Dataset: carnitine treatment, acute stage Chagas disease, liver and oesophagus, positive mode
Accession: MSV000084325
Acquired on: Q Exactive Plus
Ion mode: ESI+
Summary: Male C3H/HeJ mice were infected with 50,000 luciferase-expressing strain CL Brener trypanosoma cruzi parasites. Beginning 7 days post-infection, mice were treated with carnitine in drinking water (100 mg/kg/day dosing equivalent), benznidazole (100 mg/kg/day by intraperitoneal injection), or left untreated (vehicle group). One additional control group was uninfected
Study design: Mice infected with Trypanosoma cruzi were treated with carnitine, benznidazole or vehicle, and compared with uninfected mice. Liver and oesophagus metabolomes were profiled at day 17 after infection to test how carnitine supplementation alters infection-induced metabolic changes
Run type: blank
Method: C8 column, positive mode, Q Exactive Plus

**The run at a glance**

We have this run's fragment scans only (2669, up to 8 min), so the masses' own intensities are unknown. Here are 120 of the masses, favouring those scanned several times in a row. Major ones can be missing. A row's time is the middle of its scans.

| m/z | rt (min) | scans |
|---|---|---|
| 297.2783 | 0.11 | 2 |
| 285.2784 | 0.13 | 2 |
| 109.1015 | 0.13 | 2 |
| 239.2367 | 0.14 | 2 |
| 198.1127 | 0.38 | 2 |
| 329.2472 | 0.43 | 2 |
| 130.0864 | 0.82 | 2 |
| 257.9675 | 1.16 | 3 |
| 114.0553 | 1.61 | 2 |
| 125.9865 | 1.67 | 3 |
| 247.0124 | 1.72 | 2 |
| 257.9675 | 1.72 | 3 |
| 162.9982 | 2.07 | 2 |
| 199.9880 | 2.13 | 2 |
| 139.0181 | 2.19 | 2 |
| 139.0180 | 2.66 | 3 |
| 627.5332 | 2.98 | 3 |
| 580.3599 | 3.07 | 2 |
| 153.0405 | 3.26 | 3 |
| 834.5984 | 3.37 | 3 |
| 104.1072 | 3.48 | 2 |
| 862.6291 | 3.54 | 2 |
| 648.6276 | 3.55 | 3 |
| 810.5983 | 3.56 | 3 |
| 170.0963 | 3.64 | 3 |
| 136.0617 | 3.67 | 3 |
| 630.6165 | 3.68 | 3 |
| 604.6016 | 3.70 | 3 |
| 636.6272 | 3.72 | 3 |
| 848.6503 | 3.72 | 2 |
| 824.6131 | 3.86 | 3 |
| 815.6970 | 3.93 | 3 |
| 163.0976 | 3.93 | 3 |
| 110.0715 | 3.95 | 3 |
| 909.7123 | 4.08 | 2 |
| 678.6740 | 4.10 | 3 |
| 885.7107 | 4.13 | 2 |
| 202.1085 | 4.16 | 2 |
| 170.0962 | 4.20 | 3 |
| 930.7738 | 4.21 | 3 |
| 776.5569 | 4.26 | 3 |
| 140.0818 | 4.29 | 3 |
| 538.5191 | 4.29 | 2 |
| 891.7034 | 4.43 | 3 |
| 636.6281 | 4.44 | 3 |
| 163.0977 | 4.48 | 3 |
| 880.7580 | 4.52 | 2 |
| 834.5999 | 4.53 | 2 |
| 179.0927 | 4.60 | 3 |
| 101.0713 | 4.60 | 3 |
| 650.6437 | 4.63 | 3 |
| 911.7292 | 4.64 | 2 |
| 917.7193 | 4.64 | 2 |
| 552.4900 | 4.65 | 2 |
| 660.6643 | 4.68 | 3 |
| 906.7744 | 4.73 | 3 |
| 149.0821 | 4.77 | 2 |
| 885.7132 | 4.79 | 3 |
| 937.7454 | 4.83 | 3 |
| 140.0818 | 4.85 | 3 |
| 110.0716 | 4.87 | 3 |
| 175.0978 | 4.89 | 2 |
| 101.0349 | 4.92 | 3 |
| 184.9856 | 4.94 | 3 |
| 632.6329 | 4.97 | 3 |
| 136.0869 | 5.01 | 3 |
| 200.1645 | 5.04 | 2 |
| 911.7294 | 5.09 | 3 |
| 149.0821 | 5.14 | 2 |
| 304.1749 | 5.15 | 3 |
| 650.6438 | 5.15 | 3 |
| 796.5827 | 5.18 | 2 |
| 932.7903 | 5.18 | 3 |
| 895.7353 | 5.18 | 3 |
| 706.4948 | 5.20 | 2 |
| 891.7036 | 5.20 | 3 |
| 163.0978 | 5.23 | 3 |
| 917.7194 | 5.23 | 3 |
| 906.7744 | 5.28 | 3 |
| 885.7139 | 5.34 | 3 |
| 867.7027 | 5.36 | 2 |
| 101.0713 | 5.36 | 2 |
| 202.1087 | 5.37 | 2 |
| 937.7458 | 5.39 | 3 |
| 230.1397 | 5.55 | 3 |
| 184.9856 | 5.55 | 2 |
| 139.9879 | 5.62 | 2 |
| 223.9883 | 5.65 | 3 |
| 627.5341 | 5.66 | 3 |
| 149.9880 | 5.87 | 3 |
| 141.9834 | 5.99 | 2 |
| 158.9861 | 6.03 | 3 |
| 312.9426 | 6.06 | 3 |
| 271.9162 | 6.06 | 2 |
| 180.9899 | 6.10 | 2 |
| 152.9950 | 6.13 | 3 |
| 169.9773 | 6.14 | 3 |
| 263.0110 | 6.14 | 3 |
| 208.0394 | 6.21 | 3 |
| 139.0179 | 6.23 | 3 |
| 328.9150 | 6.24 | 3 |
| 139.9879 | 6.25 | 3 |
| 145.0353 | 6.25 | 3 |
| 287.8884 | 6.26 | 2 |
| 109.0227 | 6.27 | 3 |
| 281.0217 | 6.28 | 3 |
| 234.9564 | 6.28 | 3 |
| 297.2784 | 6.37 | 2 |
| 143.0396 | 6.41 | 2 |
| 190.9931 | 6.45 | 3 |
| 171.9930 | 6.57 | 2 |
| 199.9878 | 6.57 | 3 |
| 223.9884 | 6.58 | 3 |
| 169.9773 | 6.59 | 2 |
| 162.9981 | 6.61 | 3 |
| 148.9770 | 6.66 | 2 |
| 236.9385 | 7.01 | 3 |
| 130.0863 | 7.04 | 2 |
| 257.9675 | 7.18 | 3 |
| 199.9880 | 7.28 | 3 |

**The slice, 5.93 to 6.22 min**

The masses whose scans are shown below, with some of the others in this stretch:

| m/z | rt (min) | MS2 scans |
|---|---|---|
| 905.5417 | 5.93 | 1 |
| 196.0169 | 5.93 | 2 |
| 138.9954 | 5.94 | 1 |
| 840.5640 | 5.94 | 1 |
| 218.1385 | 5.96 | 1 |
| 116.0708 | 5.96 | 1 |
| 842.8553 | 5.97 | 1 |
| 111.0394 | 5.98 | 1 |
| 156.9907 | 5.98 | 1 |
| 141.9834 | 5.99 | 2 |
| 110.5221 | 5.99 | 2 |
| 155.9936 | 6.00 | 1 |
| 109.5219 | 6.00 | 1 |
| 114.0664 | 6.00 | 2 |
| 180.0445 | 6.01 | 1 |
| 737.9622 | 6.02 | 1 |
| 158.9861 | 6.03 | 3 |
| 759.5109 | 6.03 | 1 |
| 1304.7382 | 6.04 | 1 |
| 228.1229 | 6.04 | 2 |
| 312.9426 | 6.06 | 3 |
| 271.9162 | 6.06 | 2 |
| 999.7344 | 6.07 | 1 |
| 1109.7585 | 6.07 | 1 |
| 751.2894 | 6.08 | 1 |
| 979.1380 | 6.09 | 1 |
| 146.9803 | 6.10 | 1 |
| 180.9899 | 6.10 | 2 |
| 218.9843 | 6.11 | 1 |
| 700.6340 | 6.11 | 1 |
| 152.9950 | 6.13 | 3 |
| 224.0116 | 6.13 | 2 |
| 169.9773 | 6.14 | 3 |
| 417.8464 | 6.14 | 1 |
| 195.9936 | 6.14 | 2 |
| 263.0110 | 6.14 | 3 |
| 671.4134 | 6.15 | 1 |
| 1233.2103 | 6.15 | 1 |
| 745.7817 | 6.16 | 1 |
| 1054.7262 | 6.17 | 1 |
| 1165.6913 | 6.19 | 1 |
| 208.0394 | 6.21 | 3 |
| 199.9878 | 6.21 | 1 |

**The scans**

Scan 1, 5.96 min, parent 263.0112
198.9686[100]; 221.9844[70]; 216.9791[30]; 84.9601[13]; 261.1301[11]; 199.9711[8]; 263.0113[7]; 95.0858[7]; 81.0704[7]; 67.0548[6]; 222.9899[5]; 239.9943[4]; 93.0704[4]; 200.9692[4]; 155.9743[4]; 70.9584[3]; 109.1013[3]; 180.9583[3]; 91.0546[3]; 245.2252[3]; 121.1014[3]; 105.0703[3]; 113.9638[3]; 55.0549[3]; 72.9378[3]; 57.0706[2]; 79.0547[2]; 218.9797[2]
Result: Reads as iron adduct ion (FeC10H11N2O3+).

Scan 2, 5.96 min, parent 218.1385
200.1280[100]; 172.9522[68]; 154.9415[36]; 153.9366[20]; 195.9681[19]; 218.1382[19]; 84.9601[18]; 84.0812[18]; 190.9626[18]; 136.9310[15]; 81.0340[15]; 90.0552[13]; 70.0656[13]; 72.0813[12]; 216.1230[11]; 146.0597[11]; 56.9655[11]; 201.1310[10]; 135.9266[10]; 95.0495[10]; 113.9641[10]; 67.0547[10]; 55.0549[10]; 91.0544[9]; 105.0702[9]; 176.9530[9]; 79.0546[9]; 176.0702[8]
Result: Ion formula C10H20NO4+; adduct and structure open. This scan alone may not settle the call.

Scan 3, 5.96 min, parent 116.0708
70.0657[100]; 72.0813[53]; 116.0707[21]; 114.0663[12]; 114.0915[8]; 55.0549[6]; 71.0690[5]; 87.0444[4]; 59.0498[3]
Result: Tentatively Proline, O=C(O)C1CCCN1 (C5H9NO2, [M+H]+). Class: Carboxylic acids and derivatives.
Annotated peaks: 55.0549 C4H7+ (CH3NO2 lost) | 70.0657 C4H8N+ (CH2O2 lost) | 72.0813 C4H10N+ (CO2 lost) | 116.0707 precursor
Ranked candidates for C5H9NO2 [M+H]+: Proline, O=C(O)C1CCCN1: 68% | 2-imino-3-methylbutanoic acid, CC(C)C(=N)C(=O)O: 4% | 2-(prop-1-enylamino)acetic acid, CC=CNCC(=O)O: 3% | none of these: 25%

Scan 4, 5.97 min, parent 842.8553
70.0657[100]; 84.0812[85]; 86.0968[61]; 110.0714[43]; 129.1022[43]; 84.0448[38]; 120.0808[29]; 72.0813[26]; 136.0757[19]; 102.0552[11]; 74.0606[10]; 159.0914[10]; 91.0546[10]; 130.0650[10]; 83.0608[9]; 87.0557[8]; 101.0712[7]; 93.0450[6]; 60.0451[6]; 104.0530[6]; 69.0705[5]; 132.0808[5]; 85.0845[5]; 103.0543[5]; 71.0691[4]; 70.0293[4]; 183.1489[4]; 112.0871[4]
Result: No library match. No formula scored well. Low-mass fragments fit 159.0914 C10H11N2+, 130.0650 C9H8N+, 120.0808 C8H10N+, 110.0714 C5H8N3+, 102.0552 C4H8NO2+, 101.0712 C4H9N2O+, 93.0450 C5H5N2+, 91.0546 C7H7+, 87.0557 C3H7N2O+, 86.0968 C5H12N+, 84.0812 C5H10N+, 84.0448 C4H6NO+, 83.0608 C4H7N2+, 74.0606 C3H8NO+, 72.0813 C4H10N+, 70.0657 C4H8N+, 69.0705 C5H9+, 60.0451 C2H6NO+.

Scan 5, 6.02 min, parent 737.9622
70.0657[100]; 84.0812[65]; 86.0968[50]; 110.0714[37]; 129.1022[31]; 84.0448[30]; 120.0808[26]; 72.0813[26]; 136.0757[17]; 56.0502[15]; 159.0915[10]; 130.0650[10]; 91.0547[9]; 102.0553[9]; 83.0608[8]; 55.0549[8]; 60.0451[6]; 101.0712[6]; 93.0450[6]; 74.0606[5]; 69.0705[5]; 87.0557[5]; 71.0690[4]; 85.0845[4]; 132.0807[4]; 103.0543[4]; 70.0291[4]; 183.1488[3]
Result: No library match. No formula scored well. Low-mass fragments fit 159.0915 C10H11N2+, 130.0650 C9H8N+, 120.0808 C8H10N+, 110.0714 C5H8N3+, 102.0553 C4H8NO2+, 101.0712 C4H9N2O+, 93.0450 C5H5N2+, 91.0547 C7H7+, 86.0968 C5H12N+, 84.0812 C5H10N+, 84.0448 C4H6NO+, 83.0608 C4H7N2+, 72.0813 C4H10N+, 70.0657 C4H8N+, 60.0451 C2H6NO+, 56.0502 C3H6N+, 55.0549 C4H7+.

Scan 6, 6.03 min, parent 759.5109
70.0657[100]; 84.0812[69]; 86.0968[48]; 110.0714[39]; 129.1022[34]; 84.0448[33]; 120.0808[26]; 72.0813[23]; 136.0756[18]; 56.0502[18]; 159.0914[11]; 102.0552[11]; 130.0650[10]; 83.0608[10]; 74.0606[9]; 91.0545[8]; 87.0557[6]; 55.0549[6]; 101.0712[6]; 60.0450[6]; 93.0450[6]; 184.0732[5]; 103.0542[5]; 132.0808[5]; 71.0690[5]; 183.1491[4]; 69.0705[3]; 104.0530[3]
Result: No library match. No formula scored well. Low-mass fragments fit 159.0914 C10H11N2+, 130.0650 C9H8N+, 120.0808 C8H10N+, 110.0714 C5H8N3+, 102.0552 C4H8NO2+, 101.0712 C4H9N2O+, 93.0450 C5H5N2+, 91.0545 C7H7+, 87.0557 C3H7N2O+, 86.0968 C5H12N+, 84.0812 C5H10N+, 84.0448 C4H6NO+, 83.0608 C4H7N2+, 74.0606 C3H8NO+, 72.0813 C4H10N+, 70.0657 C4H8N+, 60.0450 C2H6NO+, 56.0502 C3H6N+, 55.0549 C4H7+.

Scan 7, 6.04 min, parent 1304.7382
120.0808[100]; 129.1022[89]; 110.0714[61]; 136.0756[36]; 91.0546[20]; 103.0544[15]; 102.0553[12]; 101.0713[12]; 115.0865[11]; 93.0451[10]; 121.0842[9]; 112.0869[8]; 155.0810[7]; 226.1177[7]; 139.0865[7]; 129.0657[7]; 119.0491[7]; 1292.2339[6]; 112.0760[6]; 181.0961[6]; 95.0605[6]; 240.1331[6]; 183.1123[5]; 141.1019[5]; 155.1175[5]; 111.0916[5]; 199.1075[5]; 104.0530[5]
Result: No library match. No formula scored well. Low-mass fragments fit 129.0657 C5H9N2O2+, 120.0808 C8H10N+, 115.0865 C5H11N2O+, 112.0869 C5H10N3+, 112.0760 C6H10NO+, 111.0916 C6H11N2+, 110.0714 C5H8N3+, 103.0544 C8H7+, 102.0553 C4H8NO2+, 101.0713 C4H9N2O+, 95.0605 C5H7N2+, 93.0451 C5H5N2+, 91.0546 C7H7+.

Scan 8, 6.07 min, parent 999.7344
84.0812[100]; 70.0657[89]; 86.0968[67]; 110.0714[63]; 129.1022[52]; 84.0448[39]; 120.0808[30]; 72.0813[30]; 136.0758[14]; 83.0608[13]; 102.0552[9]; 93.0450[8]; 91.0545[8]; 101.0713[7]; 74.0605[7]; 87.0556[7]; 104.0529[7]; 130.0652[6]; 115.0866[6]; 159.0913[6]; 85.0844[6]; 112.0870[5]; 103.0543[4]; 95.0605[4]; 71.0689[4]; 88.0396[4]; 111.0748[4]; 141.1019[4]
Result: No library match. No formula scored well. Low-mass fragments fit 159.0913 C10H11N2+, 130.0652 C9H8N+, 120.0808 C8H10N+, 115.0866 C5H11N2O+, 110.0714 C5H8N3+, 102.0552 C4H8NO2+, 101.0713 C4H9N2O+, 93.0450 C5H5N2+, 91.0545 C7H7+, 87.0556 C3H7N2O+, 86.0968 C5H12N+, 84.0812 C5H10N+, 84.0448 C4H6NO+, 83.0608 C4H7N2+, 74.0605 C3H8NO+, 72.0813 C4H10N+, 70.0657 C4H8N+.

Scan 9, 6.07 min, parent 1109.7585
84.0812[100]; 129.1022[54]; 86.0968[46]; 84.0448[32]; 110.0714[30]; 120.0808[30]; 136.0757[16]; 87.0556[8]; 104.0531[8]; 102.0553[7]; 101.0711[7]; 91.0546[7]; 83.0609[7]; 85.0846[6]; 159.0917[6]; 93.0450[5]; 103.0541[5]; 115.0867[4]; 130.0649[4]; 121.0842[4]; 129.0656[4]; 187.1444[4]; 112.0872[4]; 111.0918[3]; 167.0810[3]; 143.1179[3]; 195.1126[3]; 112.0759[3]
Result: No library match. No formula scored well. Low-mass fragments fit 159.0917 C10H11N2+, 120.0808 C8H10N+, 110.0714 C5H8N3+, 102.0553 C4H8NO2+, 101.0711 C4H9N2O+, 93.0450 C5H5N2+, 91.0546 C7H7+, 87.0556 C3H7N2O+, 86.0968 C5H12N+, 84.0812 C5H10N+, 84.0448 C4H6NO+, 83.0609 C4H7N2+.

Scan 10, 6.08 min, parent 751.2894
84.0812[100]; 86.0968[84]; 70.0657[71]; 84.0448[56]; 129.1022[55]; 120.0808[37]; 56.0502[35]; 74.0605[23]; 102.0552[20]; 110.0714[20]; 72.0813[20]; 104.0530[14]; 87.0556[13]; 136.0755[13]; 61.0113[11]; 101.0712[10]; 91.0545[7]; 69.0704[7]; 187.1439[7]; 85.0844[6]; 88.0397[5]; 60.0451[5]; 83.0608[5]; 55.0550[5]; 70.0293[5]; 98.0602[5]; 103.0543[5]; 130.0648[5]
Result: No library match. No formula scored well. Low-mass fragments fit 120.0808 C8H10N+, 110.0714 C5H8N3+, 102.0552 C4H8NO2+, 101.0712 C4H9N2O+, 91.0545 C7H7+, 88.0397 C3H6NO2+, 87.0556 C3H7N2O+, 86.0968 C5H12N+, 84.0812 C5H10N+, 84.0448 C4H6NO+, 83.0608 C4H7N2+, 74.0605 C3H8NO+, 72.0813 C4H10N+, 70.0657 C4H8N+, 69.0704 C5H9+, 60.0451 C2H6NO+, 56.0502 C3H6N+.

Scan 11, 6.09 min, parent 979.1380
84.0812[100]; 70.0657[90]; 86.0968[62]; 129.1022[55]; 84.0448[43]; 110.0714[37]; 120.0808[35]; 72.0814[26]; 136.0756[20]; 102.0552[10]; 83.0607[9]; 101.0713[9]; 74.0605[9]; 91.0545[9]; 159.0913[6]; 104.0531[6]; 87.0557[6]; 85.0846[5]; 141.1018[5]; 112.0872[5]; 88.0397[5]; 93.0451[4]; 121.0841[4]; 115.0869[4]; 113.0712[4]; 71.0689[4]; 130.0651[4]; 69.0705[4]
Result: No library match. No formula scored well. Low-mass fragments fit 159.0913 C10H11N2+, 120.0808 C8H10N+, 110.0714 C5H8N3+, 102.0552 C4H8NO2+, 101.0713 C4H9N2O+, 91.0545 C7H7+, 87.0557 C3H7N2O+, 86.0968 C5H12N+, 84.0812 C5H10N+, 84.0448 C4H6NO+, 83.0607 C4H7N2+, 74.0605 C3H8NO+, 72.0814 C4H10N+, 70.0657 C4H8N+.

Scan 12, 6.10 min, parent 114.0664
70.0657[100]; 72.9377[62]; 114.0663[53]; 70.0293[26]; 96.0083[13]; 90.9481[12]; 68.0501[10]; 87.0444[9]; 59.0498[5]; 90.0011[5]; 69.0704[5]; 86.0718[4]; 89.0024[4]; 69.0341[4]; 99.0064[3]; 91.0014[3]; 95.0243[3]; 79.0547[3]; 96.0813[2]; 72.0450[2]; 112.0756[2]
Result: Tentative composition C4H8N3O+.

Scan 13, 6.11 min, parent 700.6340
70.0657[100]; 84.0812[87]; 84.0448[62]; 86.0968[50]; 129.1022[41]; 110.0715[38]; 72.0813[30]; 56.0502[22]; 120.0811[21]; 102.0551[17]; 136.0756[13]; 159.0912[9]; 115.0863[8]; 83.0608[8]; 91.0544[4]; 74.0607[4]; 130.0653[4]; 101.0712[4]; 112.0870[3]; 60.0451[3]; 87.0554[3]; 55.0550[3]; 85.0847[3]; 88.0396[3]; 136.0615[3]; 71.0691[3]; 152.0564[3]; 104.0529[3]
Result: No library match. Ranked ion formulas (unconfirmed): C44H82N3O3+ 0.11. Low-mass fragments fit 159.0912 C10H11N2+, 120.0811 C8H10N+, 115.0863 C5H11N2O+, 110.0715 C5H8N3+, 102.0551 C4H8NO2+, 86.0968 C5H12N+, 84.0812 C5H10N+, 84.0448 C4H6NO+, 83.0608 C4H7N2+, 72.0813 C4H10N+, 70.0657 C4H8N+, 56.0502 C3H6N+.

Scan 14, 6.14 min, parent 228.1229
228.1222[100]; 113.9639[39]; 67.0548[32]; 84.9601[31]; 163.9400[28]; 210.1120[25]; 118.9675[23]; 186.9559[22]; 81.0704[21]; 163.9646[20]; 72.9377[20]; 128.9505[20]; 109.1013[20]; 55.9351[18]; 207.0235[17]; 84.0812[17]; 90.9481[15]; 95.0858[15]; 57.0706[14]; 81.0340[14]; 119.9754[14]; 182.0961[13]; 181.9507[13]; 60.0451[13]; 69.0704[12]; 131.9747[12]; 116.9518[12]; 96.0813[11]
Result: Ion formula C11H18NO4+; adduct and structure open. This scan alone may not settle the call.

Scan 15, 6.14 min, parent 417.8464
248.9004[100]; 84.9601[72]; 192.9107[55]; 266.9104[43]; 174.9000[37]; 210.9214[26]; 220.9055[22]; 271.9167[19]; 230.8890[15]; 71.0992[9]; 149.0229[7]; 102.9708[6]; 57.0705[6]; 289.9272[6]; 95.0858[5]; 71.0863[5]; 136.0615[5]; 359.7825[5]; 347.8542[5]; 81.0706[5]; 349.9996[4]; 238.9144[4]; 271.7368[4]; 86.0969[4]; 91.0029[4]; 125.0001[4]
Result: Likely inorganic or metal-containing ion.

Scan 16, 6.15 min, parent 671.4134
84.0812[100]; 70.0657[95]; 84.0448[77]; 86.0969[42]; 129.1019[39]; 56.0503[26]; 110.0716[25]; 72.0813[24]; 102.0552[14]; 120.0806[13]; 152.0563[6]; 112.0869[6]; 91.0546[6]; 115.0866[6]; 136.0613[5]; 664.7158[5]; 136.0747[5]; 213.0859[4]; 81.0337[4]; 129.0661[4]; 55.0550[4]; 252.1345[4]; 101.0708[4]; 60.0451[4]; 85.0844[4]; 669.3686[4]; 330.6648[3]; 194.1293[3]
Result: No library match. No formula scored well. Low-mass fragments fit 120.0806 C8H10N+, 115.0866 C5H11N2O+, 112.0869 C5H10N3+, 102.0552 C4H8NO2+, 91.0546 C7H7+, 86.0969 C5H12N+, 84.0812 C5H10N+, 84.0448 C4H6NO+, 72.0813 C4H10N+, 70.0657 C4H8N+, 56.0503 C3H6N+.

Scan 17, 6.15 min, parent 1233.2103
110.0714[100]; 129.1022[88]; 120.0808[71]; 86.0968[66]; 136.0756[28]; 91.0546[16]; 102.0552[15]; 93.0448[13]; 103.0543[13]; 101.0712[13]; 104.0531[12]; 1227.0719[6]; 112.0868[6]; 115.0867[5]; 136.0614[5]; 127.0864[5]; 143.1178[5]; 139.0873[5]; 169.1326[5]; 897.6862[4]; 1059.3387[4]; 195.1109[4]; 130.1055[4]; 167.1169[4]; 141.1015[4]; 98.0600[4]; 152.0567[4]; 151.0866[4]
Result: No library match. No formula scored well. Low-mass fragments fit 120.0808 C8H10N+, 115.0867 C5H11N2O+, 112.0868 C5H10N3+, 110.0714 C5H8N3+, 103.0543 C8H7+, 102.0552 C4H8NO2+, 101.0712 C4H9N2O+, 93.0448 C5H5N2+, 91.0546 C7H7+, 86.0968 C5H12N+.

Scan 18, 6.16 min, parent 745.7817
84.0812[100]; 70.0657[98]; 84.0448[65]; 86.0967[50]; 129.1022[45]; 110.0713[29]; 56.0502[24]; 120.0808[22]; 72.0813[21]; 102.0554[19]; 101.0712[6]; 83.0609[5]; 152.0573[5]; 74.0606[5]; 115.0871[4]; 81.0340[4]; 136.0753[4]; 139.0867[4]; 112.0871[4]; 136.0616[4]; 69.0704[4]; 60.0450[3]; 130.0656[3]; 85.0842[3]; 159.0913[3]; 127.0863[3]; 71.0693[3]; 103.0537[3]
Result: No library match. No formula scored well. Low-mass fragments fit 120.0808 C8H10N+, 110.0713 C5H8N3+, 102.0554 C4H8NO2+, 101.0712 C4H9N2O+, 86.0967 C5H12N+, 84.0812 C5H10N+, 84.0448 C4H6NO+, 83.0609 C4H7N2+, 72.0813 C4H10N+, 70.0657 C4H8N+, 56.0502 C3H6N+.

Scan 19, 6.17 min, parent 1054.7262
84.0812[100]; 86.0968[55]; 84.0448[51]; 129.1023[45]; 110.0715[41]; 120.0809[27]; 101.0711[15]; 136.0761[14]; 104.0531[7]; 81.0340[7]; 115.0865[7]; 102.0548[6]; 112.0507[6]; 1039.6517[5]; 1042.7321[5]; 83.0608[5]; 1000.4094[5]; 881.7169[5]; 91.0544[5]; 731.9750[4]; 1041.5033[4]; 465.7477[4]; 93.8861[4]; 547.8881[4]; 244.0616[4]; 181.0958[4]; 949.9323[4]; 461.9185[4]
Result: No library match. No formula scored well. Low-mass fragments fit 136.0761 C8H10NO+, 120.0809 C8H10N+, 115.0865 C5H11N2O+, 112.0507 C4H6N3O+, 110.0715 C5H8N3+, 102.0548 C4H8NO2+, 101.0711 C4H9N2O+, 86.0968 C5H12N+, 84.0812 C5H10N+, 84.0448 C4H6NO+, 83.0608 C4H7N2+, 81.0340 C5H5O+.

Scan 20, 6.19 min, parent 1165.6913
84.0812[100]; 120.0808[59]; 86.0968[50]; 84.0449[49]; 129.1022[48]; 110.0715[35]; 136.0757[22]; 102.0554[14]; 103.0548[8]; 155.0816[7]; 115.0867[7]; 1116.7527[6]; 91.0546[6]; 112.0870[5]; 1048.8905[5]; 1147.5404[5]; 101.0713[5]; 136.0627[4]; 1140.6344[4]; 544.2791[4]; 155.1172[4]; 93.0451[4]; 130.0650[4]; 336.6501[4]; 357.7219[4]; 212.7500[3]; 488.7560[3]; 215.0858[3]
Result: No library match. No formula scored well. Low-mass fragments fit 120.0808 C8H10N+, 115.0867 C5H11N2O+, 112.0870 C5H10N3+, 110.0715 C5H8N3+, 103.0548 C8H7+, 102.0554 C4H8NO2+, 91.0546 C7H7+, 86.0968 C5H12N+, 84.0812 C5H10N+, 84.0449 C4H6NO+.

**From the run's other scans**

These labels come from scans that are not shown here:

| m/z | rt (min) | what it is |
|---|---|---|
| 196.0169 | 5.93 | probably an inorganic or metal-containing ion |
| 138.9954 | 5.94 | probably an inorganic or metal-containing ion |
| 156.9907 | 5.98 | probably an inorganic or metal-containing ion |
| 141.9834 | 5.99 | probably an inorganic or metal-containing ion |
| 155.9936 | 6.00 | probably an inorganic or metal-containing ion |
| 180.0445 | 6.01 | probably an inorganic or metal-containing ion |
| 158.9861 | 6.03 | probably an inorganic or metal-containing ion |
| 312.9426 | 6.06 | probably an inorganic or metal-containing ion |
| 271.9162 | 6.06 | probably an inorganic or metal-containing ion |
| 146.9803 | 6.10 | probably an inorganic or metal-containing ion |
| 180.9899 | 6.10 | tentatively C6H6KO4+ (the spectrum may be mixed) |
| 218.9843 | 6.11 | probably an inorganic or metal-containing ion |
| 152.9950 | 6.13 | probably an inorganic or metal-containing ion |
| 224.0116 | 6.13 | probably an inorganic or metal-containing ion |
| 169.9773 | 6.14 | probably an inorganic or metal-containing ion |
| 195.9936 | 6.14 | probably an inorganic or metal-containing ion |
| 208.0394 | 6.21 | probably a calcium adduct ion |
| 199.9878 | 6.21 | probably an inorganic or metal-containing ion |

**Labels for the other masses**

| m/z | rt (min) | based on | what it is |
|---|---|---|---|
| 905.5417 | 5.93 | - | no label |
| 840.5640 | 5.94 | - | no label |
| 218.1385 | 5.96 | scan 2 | probably C10H20NO4+ |
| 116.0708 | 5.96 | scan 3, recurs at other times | tentatively Proline, C5H9NO2 [M+H]+ (perhaps background, or a peak's tail) |
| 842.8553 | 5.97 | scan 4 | no label |
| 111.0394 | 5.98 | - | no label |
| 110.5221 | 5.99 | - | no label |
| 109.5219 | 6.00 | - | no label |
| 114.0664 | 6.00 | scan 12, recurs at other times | tentatively C4H8N3O+ (perhaps background, or a peak's tail) |
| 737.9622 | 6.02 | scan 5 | no label |
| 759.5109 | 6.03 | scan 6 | no label |
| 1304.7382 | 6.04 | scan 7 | no label |
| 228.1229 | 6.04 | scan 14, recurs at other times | probably C11H18NO4+ (perhaps background, or a peak's tail) |
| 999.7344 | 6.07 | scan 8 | no label |
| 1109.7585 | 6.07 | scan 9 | no label |
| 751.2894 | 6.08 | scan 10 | no label |
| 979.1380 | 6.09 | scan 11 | no label |
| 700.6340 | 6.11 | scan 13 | no label |
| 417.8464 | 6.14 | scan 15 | probably an inorganic or metal-containing ion |
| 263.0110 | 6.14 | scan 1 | probably an iron adduct ion |
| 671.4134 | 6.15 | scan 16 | no label |
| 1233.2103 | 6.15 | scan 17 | no label |
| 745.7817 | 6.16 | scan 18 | no label |
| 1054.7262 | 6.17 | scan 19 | no label |
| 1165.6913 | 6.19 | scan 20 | no label |